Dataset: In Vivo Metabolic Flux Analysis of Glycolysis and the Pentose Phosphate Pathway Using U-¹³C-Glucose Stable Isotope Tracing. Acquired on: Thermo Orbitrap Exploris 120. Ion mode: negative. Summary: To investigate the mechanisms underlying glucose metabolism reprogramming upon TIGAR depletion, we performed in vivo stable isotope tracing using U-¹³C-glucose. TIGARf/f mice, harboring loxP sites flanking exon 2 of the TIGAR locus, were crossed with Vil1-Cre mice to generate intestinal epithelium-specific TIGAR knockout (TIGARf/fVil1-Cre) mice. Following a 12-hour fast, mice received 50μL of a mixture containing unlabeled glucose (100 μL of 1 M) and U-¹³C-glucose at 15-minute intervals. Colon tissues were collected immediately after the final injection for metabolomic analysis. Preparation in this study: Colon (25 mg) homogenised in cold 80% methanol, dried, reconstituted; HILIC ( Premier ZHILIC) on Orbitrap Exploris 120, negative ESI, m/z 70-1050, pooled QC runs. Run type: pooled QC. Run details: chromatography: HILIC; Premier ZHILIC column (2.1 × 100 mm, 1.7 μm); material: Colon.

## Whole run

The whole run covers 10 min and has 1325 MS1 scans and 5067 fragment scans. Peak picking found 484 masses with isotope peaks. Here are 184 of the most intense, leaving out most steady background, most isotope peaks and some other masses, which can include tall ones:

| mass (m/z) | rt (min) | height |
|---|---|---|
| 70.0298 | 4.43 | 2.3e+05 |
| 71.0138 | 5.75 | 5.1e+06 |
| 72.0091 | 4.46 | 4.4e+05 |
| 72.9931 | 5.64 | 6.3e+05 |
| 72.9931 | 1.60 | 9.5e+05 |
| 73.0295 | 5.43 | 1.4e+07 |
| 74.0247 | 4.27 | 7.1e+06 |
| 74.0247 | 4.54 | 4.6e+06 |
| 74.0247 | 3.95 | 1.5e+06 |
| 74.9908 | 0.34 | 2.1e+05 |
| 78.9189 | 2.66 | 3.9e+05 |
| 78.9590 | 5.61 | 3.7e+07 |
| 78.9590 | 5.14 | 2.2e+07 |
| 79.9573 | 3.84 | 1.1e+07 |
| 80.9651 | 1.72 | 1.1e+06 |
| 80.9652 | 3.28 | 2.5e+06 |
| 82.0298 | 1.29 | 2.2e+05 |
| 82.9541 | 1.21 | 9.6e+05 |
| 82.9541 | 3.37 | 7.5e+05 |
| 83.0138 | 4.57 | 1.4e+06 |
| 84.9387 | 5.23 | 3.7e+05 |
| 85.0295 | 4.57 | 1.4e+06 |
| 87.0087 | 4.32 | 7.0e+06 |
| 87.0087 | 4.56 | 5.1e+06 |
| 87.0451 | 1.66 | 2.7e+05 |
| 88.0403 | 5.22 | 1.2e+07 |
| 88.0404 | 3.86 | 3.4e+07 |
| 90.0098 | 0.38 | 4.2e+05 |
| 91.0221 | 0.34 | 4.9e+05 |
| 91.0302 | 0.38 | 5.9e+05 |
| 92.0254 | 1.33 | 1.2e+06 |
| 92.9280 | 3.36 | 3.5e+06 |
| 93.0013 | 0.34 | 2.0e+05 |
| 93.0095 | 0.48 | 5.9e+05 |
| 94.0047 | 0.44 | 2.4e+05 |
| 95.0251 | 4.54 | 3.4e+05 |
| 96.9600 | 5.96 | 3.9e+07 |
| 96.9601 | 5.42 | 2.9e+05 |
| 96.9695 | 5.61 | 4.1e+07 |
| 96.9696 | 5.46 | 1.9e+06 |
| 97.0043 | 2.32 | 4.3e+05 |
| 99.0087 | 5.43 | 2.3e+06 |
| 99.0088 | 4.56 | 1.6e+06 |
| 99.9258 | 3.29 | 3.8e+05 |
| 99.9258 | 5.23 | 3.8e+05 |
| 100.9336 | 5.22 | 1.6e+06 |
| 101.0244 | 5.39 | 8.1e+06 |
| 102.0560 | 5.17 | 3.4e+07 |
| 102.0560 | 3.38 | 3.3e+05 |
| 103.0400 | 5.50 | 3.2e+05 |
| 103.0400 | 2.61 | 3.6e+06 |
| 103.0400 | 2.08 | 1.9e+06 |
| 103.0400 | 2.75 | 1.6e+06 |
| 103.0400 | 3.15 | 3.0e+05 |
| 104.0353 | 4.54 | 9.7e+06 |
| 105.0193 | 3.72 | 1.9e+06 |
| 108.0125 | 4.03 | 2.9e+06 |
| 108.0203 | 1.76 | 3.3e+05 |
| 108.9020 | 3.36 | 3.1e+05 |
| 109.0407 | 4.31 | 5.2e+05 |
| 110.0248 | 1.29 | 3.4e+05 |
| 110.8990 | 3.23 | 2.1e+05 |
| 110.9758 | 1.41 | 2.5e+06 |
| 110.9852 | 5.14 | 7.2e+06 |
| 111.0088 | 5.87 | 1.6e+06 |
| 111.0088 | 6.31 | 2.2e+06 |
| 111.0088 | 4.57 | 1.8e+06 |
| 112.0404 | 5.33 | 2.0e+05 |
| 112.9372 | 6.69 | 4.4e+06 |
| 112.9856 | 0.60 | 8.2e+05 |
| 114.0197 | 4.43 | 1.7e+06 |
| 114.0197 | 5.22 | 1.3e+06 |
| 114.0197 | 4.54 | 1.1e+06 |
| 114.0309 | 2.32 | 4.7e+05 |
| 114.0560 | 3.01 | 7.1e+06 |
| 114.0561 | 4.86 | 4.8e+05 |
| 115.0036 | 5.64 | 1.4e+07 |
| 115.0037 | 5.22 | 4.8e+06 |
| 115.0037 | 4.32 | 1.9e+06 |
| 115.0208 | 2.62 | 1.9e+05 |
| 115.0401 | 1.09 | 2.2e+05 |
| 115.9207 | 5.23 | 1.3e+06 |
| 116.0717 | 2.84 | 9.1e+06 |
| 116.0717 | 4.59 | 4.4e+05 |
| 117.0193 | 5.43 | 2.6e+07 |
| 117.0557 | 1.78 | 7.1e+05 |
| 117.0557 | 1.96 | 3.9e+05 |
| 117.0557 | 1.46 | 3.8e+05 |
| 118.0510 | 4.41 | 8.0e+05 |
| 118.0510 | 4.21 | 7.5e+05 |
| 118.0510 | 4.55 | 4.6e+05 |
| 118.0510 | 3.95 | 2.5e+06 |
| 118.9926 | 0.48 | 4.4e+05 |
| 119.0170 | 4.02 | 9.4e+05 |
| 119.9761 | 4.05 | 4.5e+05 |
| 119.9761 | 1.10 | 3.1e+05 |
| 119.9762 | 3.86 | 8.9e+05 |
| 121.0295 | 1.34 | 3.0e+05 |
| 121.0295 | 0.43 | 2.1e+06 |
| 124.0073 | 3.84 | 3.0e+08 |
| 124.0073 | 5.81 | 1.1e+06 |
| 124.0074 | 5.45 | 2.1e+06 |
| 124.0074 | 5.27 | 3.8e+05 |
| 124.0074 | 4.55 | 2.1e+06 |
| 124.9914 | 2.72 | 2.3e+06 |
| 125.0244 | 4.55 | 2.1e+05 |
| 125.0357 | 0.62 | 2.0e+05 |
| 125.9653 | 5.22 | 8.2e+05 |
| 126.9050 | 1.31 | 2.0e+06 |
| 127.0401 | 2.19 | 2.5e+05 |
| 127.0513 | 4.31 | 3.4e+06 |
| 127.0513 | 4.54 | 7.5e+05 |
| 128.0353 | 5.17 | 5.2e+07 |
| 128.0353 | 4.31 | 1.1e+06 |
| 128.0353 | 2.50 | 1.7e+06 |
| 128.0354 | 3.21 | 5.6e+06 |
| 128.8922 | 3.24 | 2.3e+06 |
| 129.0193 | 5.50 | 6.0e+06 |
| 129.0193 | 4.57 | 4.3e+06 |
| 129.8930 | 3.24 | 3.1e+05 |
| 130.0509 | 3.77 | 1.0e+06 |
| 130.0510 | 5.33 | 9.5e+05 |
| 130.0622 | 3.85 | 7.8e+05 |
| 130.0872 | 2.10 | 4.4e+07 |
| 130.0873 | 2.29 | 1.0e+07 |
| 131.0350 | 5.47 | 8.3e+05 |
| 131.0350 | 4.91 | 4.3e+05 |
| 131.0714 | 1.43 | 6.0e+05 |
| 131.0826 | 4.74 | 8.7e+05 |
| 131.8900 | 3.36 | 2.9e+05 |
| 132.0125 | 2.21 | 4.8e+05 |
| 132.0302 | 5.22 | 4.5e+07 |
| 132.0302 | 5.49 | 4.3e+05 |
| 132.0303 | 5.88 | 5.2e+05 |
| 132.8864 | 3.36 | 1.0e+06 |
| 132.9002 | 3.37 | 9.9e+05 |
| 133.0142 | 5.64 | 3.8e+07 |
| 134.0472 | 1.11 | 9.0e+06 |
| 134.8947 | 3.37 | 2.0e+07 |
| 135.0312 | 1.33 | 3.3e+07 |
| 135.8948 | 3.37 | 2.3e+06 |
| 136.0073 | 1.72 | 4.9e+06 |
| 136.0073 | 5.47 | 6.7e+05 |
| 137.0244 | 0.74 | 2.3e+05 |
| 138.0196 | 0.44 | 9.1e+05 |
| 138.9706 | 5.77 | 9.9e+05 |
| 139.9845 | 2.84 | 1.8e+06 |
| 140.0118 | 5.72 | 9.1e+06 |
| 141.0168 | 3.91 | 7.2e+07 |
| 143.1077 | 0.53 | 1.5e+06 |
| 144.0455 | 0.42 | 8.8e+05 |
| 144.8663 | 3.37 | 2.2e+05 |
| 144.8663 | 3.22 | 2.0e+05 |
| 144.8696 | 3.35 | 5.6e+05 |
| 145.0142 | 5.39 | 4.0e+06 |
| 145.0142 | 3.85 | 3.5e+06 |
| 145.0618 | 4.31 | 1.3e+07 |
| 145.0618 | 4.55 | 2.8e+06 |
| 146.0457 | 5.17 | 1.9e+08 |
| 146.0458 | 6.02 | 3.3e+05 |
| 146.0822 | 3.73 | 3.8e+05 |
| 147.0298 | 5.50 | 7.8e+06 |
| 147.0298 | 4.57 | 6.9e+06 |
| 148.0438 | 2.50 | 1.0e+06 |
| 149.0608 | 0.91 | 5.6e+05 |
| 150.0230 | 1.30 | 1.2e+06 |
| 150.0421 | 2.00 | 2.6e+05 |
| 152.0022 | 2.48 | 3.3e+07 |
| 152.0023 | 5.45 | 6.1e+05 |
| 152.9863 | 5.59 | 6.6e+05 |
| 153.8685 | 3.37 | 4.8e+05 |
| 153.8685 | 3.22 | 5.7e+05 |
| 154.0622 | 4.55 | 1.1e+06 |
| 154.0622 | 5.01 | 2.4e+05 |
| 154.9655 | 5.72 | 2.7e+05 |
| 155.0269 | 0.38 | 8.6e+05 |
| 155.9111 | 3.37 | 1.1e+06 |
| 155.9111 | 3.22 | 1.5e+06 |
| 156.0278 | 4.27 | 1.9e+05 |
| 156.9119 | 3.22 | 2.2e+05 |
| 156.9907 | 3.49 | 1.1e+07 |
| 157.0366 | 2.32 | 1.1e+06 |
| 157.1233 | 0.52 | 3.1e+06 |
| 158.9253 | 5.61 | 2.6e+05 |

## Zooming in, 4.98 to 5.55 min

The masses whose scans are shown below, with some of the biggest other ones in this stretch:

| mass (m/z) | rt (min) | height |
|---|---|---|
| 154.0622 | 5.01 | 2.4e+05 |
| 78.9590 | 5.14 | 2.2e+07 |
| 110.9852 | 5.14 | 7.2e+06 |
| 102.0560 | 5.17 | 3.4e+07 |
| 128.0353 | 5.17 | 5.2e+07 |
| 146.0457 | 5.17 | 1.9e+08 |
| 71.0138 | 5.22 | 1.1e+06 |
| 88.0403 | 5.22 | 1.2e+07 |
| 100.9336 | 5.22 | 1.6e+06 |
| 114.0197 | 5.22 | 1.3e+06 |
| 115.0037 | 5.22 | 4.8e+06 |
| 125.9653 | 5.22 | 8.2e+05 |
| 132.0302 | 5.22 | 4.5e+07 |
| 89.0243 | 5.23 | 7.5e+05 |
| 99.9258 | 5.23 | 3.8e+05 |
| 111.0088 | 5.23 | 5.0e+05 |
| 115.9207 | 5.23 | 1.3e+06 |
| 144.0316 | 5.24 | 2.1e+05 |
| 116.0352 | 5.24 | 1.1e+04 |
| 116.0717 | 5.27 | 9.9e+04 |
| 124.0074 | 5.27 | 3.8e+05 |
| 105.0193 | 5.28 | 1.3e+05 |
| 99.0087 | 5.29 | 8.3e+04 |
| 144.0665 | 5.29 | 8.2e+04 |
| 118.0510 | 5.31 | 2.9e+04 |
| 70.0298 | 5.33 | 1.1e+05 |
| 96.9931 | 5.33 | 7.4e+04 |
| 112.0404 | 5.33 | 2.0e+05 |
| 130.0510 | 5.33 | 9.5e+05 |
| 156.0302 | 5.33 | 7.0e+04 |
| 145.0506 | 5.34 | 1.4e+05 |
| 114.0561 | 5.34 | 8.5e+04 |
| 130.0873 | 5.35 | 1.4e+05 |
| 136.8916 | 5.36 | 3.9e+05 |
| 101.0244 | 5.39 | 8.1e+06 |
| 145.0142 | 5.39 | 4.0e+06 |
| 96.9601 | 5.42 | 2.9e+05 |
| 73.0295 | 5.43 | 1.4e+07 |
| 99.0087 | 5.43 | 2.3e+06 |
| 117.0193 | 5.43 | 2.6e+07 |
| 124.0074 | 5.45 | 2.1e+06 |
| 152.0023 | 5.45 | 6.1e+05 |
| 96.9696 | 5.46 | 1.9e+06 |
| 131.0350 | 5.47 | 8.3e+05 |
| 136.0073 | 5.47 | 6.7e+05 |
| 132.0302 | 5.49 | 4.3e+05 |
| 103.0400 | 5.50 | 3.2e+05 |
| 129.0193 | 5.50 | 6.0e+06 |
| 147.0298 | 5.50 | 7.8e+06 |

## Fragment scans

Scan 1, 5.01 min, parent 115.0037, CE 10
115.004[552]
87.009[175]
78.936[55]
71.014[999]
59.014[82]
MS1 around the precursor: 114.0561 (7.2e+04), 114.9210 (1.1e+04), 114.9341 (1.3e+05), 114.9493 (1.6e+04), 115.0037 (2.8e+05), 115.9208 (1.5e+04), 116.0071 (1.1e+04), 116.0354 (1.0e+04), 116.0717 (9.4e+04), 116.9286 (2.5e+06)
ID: C4H3O4-; most likely C4H4O4 as [M-H]-. No structure assigned.
Peaks:
  59.014 C2H3O2-
  71.014 C3H3O2-
  87.009 C3H3O3-
  115.004 C4H3O4- precursor
Possible structures for C4H4O4 [M-H]- (probability):
  Fumaric acid, O=C(O)C=CC(=O)O, p=0.31
  3-hydroxy-4-oxobut-2-enoic acid, O=CC(O)=CC(=O)O, p=0.11
  not listed, p=0.58

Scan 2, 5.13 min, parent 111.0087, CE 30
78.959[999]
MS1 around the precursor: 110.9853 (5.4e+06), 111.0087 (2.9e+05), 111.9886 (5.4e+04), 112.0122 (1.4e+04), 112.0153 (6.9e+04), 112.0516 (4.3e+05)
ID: Composition C5H3O3-; not identified further. This scan alone may not settle the call. Much of the strong signal is not assigned to this ion. The spectrum may be mixed.

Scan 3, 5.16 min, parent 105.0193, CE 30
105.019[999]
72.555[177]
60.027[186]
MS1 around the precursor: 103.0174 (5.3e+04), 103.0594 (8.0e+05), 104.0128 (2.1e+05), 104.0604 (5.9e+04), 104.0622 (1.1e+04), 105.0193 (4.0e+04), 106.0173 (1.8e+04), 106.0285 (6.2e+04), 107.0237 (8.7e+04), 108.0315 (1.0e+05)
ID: Composition C3H5O4-; not identified further. This scan alone may not settle the call.

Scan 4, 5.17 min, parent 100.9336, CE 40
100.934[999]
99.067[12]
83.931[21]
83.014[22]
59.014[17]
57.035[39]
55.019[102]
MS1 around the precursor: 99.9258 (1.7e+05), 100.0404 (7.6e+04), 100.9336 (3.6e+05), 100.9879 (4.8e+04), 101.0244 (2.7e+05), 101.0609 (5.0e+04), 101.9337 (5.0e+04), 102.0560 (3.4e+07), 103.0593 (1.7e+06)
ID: Not annotated. The spectrum may be mixed.

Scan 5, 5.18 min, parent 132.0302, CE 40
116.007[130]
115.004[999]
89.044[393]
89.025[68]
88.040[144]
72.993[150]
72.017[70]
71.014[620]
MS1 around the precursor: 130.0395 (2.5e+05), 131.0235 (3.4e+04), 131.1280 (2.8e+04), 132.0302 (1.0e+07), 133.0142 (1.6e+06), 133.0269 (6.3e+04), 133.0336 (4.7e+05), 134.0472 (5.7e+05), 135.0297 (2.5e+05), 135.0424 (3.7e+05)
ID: Aspartic acid, NC(CC(=O)O)C(=O)O; C4H7NO4, [M-H]-. No standard was run. Class: Carboxylic acids and derivatives. This scan alone may not settle the call.
Peaks:
  71.014 C3H3O2-
  72.993 C2HO3-
  88.040 C3H6NO2-
  89.025 C3H5O3-
  115.004 C4H3O4-
Possible structures for C4H7NO4 [M-H]- (probability):
  Aspartic acid, NC(CC(=O)O)C(=O)O, p=0.90
  not listed, p=0.10

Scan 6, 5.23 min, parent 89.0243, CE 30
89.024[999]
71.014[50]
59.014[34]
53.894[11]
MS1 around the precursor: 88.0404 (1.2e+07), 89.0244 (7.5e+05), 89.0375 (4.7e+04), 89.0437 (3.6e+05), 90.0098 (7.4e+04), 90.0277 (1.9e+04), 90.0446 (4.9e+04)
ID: C3H5O3-; most likely C3H6O3 as [M-H]-. No structure assigned.
Peaks:
  59.014 C2H3O2-
  71.014 C3H3O2-
  89.024 C3H5O3- precursor
Possible structures for C3H6O3 [M-H]- (probability):
  2-(hydroxymethyl)oxiran-2-ol, OCC1(O)CO1, p=0.28
  3-(hydroxymethyl)oxiran-2-ol, OCC1OC1O, p=0.14
  Glyceraldehyde, O=CC(O)CO, p=0.13
  Dihydroxyacetone, O=C(CO)CO, p=0.07
  not listed, p=0.38

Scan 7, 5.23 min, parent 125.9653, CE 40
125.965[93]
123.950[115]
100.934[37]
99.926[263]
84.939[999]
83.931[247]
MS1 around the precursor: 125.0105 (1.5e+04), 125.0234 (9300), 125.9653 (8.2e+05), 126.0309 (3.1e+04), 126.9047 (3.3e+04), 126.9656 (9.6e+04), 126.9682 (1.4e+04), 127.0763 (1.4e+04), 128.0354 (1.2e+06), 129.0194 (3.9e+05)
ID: Likely inorganic or metal-containing ion.

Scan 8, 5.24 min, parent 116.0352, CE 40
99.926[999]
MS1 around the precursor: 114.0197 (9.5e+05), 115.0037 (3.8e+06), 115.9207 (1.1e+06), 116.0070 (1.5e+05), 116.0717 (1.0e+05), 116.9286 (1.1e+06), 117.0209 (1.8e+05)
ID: Ion formula probably C4H6NO3-. The spectrum may be mixed.

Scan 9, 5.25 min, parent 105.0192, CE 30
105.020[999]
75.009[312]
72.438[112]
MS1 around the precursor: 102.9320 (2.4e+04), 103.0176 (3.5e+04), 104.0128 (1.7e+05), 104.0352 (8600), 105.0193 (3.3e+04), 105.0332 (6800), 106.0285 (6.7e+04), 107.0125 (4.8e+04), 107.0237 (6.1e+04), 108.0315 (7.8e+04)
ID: Composition C3H5O4-; not identified further. Class: Organooxygen compounds. This scan alone may not settle the call.
Peaks:
  75.009 C2H3O3-
  105.020 C3H5O4- precursor

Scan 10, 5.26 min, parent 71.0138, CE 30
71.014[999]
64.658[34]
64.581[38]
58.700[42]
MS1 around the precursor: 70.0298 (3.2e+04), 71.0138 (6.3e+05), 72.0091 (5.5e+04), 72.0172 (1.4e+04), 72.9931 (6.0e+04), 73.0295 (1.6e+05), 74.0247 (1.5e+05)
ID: Composition C3H3O2-; not identified further. Possibly formed in the source.

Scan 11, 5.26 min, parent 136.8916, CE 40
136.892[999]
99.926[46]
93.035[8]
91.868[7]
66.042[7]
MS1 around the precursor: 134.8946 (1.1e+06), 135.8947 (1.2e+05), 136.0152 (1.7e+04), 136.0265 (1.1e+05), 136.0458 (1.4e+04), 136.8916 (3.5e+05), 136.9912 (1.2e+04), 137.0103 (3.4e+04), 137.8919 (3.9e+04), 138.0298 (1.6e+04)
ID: Likely inorganic or metal-containing ion.

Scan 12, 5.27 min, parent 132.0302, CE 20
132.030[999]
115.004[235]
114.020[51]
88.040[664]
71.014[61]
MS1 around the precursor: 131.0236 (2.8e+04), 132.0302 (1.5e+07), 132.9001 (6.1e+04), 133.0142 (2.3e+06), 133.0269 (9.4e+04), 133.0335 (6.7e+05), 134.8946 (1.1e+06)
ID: Aspartic acid, NC(CC(=O)O)C(=O)O; C4H7NO4, [M-H]-. No standard was run. Class: Carboxylic acids and derivatives.
Peaks:
  71.014 C3H3O2-
  88.040 C3H6NO2-
  114.020 C4H4NO3-
  115.004 C4H3O4-
  132.030 C4H6NO4- precursor
Possible structures for C4H7NO4 [M-H]- (probability):
  Aspartic acid, NC(CC(=O)O)C(=O)O, p=0.97
  not listed, p=0.03

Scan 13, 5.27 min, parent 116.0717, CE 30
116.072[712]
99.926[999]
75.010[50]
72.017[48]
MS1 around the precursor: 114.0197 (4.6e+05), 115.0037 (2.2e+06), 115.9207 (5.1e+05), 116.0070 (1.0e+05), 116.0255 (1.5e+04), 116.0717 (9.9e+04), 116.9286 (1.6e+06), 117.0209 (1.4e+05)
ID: Ion formula probably C5H10NO2-. The spectrum may be mixed.

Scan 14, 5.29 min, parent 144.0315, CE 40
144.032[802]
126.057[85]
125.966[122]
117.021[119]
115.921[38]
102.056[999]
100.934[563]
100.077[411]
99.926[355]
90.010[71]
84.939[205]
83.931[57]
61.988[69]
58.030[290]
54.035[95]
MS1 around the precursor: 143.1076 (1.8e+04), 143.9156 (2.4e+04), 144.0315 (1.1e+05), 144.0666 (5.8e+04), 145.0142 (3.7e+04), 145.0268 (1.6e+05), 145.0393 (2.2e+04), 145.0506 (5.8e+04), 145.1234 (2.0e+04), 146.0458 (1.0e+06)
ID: Composition C6H2N5-; not identified further. This scan alone may not settle the call. Much of the strong signal is not assigned to this ion.

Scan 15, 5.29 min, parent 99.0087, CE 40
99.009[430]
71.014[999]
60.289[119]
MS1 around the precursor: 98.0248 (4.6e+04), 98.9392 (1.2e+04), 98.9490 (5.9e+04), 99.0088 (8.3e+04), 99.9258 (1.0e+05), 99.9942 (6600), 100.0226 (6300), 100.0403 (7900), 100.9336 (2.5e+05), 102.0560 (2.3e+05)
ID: Composition C4H3O3-; not identified further. This scan alone may not settle the call. The spectrum may be mixed.
Peaks:
  71.014 C3H3O2-
  99.009 C4H3O3- precursor

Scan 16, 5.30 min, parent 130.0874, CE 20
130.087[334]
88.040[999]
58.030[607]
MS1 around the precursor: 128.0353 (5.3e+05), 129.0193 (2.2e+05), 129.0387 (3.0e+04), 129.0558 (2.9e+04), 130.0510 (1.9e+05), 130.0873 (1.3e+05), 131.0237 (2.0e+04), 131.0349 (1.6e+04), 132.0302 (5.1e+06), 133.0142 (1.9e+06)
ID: Composition C6H12NO2-; not identified further.
Peaks:
  58.030 C2H4NO-
  88.040 C3H6NO2-
  130.087 C6H12NO2- precursor

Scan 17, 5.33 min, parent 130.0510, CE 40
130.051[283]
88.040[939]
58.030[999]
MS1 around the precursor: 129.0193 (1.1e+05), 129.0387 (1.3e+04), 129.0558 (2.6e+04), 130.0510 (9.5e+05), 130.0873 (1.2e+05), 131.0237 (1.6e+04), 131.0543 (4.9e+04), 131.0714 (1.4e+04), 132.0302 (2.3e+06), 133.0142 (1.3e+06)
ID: Likely N-Acetyl-beta-alanine, CC(=O)NCCC(=O)O (C5H9NO3, [M-H]-). Class: Carboxylic acids and derivatives.
Peaks:
  58.030 C2H4NO-
  88.040 C3H6NO2-
  130.051 C5H8NO3- precursor
Possible structures for C5H9NO3 [M-H]- (probability):
  N-Acetyl-beta-alanine, CC(=O)NCCC(=O)O, p=0.79
  not listed, p=0.21

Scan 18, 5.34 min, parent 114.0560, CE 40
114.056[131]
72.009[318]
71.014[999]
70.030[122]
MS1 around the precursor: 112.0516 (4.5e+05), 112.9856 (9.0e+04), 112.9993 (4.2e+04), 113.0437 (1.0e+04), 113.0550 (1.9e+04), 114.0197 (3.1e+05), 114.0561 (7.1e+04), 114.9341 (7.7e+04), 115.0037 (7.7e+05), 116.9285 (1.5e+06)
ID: C5H8NO2-; most likely C5H9NO2 as [M-H]-. No structure assigned. Class: Carboxylic acids and derivatives.
Peaks:
  70.030 C3H4NO-
  71.014 C3H3O2-
  72.009 C2H2NO2-
  114.056 C5H8NO2- precursor
Possible structures for C5H9NO2 [M-H]- (probability):
  4-methylazetidine-2-carboxylic acid, CC1CC(C(=O)O)N1, p=0.09
  Allylglycine, C=CCC(N)C(=O)O, p=0.04
  not listed, p=0.87

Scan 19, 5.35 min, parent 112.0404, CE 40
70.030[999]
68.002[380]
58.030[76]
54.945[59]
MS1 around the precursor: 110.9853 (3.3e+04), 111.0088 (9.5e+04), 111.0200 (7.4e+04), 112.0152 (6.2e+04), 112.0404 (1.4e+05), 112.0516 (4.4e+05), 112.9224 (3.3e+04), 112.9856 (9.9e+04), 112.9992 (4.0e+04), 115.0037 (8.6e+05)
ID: C5H6NO2-; most likely C5H7NO2 as [M-H]-. No structure assigned.
Peaks:
  58.030 C2H4NO-
  70.030 C3H4NO-
Possible structures for C5H7NO2 [M-H]- (probability):
  N-(1-hydroxyethenyl)prop-2-enamide, C=CC(=O)NC(=C)O, p=0.35
  Glutarimide, O=C1CCCC(=O)N1, p=0.14
  not listed, p=0.51

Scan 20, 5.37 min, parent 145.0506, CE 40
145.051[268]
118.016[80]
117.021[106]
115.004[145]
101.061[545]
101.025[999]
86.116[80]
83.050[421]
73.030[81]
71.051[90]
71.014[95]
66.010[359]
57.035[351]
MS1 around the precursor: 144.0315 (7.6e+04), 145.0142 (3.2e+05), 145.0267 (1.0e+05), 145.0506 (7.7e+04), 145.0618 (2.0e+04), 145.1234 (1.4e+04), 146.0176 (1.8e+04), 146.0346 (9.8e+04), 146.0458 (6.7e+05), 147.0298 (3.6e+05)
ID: Composition C6H9O4-; not identified further.
Peaks:
  57.035 C3H5O-
  71.014 C3H3O2-
  71.051 C4H7O-
  73.030 C3H5O2-
  83.050 C5H7O-
  101.025 C4H5O3-
  101.061 C5H9O2-
  115.004 C4H3O4-
  145.051 C6H9O4- precursor

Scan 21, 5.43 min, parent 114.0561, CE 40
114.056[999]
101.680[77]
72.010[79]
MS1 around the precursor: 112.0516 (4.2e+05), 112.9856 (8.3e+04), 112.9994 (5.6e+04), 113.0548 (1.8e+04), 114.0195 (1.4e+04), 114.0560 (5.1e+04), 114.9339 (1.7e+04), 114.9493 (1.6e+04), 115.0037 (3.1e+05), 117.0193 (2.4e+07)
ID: C5H8NO2-; most likely C5H9NO2 as [M-H]-. No structure assigned. This scan alone may not settle the call.
Peaks:
  72.010 C2H2NO2-
  114.056 C5H8NO2- precursor

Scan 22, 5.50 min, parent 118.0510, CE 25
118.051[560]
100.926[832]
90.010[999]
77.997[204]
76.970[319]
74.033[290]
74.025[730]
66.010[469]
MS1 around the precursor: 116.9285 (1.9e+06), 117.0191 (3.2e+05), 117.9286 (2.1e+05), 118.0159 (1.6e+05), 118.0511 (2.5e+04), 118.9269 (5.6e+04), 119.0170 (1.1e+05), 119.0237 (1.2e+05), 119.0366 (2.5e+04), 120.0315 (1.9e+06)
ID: Composition C4H8NO3-; not identified further. The spectrum may be mixed.

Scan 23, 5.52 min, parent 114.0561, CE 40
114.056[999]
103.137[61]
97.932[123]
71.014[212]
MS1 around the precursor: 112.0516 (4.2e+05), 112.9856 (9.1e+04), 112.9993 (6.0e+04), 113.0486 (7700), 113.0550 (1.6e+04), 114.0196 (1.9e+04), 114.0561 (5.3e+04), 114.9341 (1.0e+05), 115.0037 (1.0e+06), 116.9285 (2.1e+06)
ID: C5H8NO2-; most likely C5H9NO2 as [M-H]-. No structure assigned.
Peaks:
  71.014 C3H3O2-
  114.056 C5H8NO2- precursor
Possible structures for C5H9NO2 [M-H]- (probability):
  2-aminocyclobutane-1-carboxylic acid, NC1CCC1C(=O)O, p=0.10
  not listed, p=0.90

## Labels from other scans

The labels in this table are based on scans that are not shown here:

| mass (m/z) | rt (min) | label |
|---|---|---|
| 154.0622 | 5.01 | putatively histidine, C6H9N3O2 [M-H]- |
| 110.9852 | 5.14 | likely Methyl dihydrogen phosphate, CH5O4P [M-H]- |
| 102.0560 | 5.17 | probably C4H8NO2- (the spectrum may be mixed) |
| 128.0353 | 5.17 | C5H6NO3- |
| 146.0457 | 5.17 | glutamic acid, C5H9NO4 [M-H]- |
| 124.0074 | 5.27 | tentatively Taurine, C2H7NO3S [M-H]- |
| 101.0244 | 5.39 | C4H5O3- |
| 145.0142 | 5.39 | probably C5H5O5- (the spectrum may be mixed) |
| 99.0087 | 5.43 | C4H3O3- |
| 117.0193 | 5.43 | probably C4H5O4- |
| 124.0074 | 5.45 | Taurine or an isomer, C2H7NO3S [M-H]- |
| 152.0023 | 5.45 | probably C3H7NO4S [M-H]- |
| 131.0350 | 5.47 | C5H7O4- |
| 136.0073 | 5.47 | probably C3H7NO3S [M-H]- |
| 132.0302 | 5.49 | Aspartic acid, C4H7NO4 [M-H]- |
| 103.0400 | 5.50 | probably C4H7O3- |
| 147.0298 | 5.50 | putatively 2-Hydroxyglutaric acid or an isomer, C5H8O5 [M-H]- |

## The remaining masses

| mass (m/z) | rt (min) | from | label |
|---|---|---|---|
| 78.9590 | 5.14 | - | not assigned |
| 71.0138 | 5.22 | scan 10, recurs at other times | probably C3H3O2- (perhaps background, or a peak's tail) |
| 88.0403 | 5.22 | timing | probably an in-source fragment of the molecule that gives 132.0302 (likely Aspartic acid) |
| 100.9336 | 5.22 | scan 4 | not assigned |
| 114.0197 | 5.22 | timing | probably [M-H-H2O]- of the molecule that gives 132.0302 (likely Aspartic acid) |
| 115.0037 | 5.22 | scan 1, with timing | C4H3O4-, probably an in-source fragment of the molecule that gives 132.0302 (likely Aspartic acid) |
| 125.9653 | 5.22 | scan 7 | probably an inorganic or metal-containing ion |
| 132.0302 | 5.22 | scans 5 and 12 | likely Aspartic acid, C4H7NO4 [M-H]- |
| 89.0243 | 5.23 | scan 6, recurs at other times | probably C3H6O3 [M-H]- (perhaps background, or a peak's tail) |
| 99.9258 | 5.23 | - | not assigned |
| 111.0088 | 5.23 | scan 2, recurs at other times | probably C5H3O3- (the spectrum may be mixed) (perhaps background, or a peak's tail) |
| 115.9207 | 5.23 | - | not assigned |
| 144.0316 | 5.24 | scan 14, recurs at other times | probably C6H2N5- (the spectrum may be mixed) (perhaps background, or a peak's tail) |
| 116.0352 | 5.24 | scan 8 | tentatively C4H6NO3- (the spectrum may be mixed) |
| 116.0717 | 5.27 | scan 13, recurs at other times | tentatively C5H10NO2- (the spectrum may be mixed) (perhaps background, or a peak's tail) |
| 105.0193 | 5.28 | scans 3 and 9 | probably C3H5O4- |
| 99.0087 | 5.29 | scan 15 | probably C4H3O3- (the spectrum may be mixed) |
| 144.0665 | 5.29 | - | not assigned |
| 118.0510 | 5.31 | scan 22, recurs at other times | probably C4H8NO3- (the spectrum may be mixed) (perhaps background, or a peak's tail) |
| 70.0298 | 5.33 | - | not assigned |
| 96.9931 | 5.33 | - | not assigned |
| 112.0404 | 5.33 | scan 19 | probably C5H7NO2 [M-H]- |
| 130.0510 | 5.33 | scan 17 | likely N-Acetyl-beta-alanine, C5H9NO3 [M-H]- |
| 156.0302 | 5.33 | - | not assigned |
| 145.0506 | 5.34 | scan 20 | C6H9O4- |
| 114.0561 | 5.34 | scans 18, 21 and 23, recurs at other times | probably C5H9NO2 [M-H]- (perhaps background, or a peak's tail) |
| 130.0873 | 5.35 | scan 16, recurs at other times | C6H12NO2- (perhaps background, or a peak's tail) |
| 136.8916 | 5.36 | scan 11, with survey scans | probably an isotope peak of 134.8946 |
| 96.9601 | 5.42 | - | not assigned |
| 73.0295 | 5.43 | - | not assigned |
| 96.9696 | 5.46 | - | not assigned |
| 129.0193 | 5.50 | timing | probably [M-H-H2O]- of the molecule that gives 147.0298 (putatively 2-Hydroxyglutaric acid or an isomer) |

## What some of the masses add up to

- At 5.22 min, 4 masses probably come from one molecule, likely Aspartic acid (C4H7NO4): 132.0302 [M-H]-, 114.0197 [M-H-H2O]-, 88.0403 fragment and 115.0037 fragment.
- At 5.50 min, 2 masses probably come from one molecule, putatively 2-Hydroxyglutaric acid or an isomer (C5H8O5): 147.0298 [M-H]- and 129.0193 [M-H-H2O]-.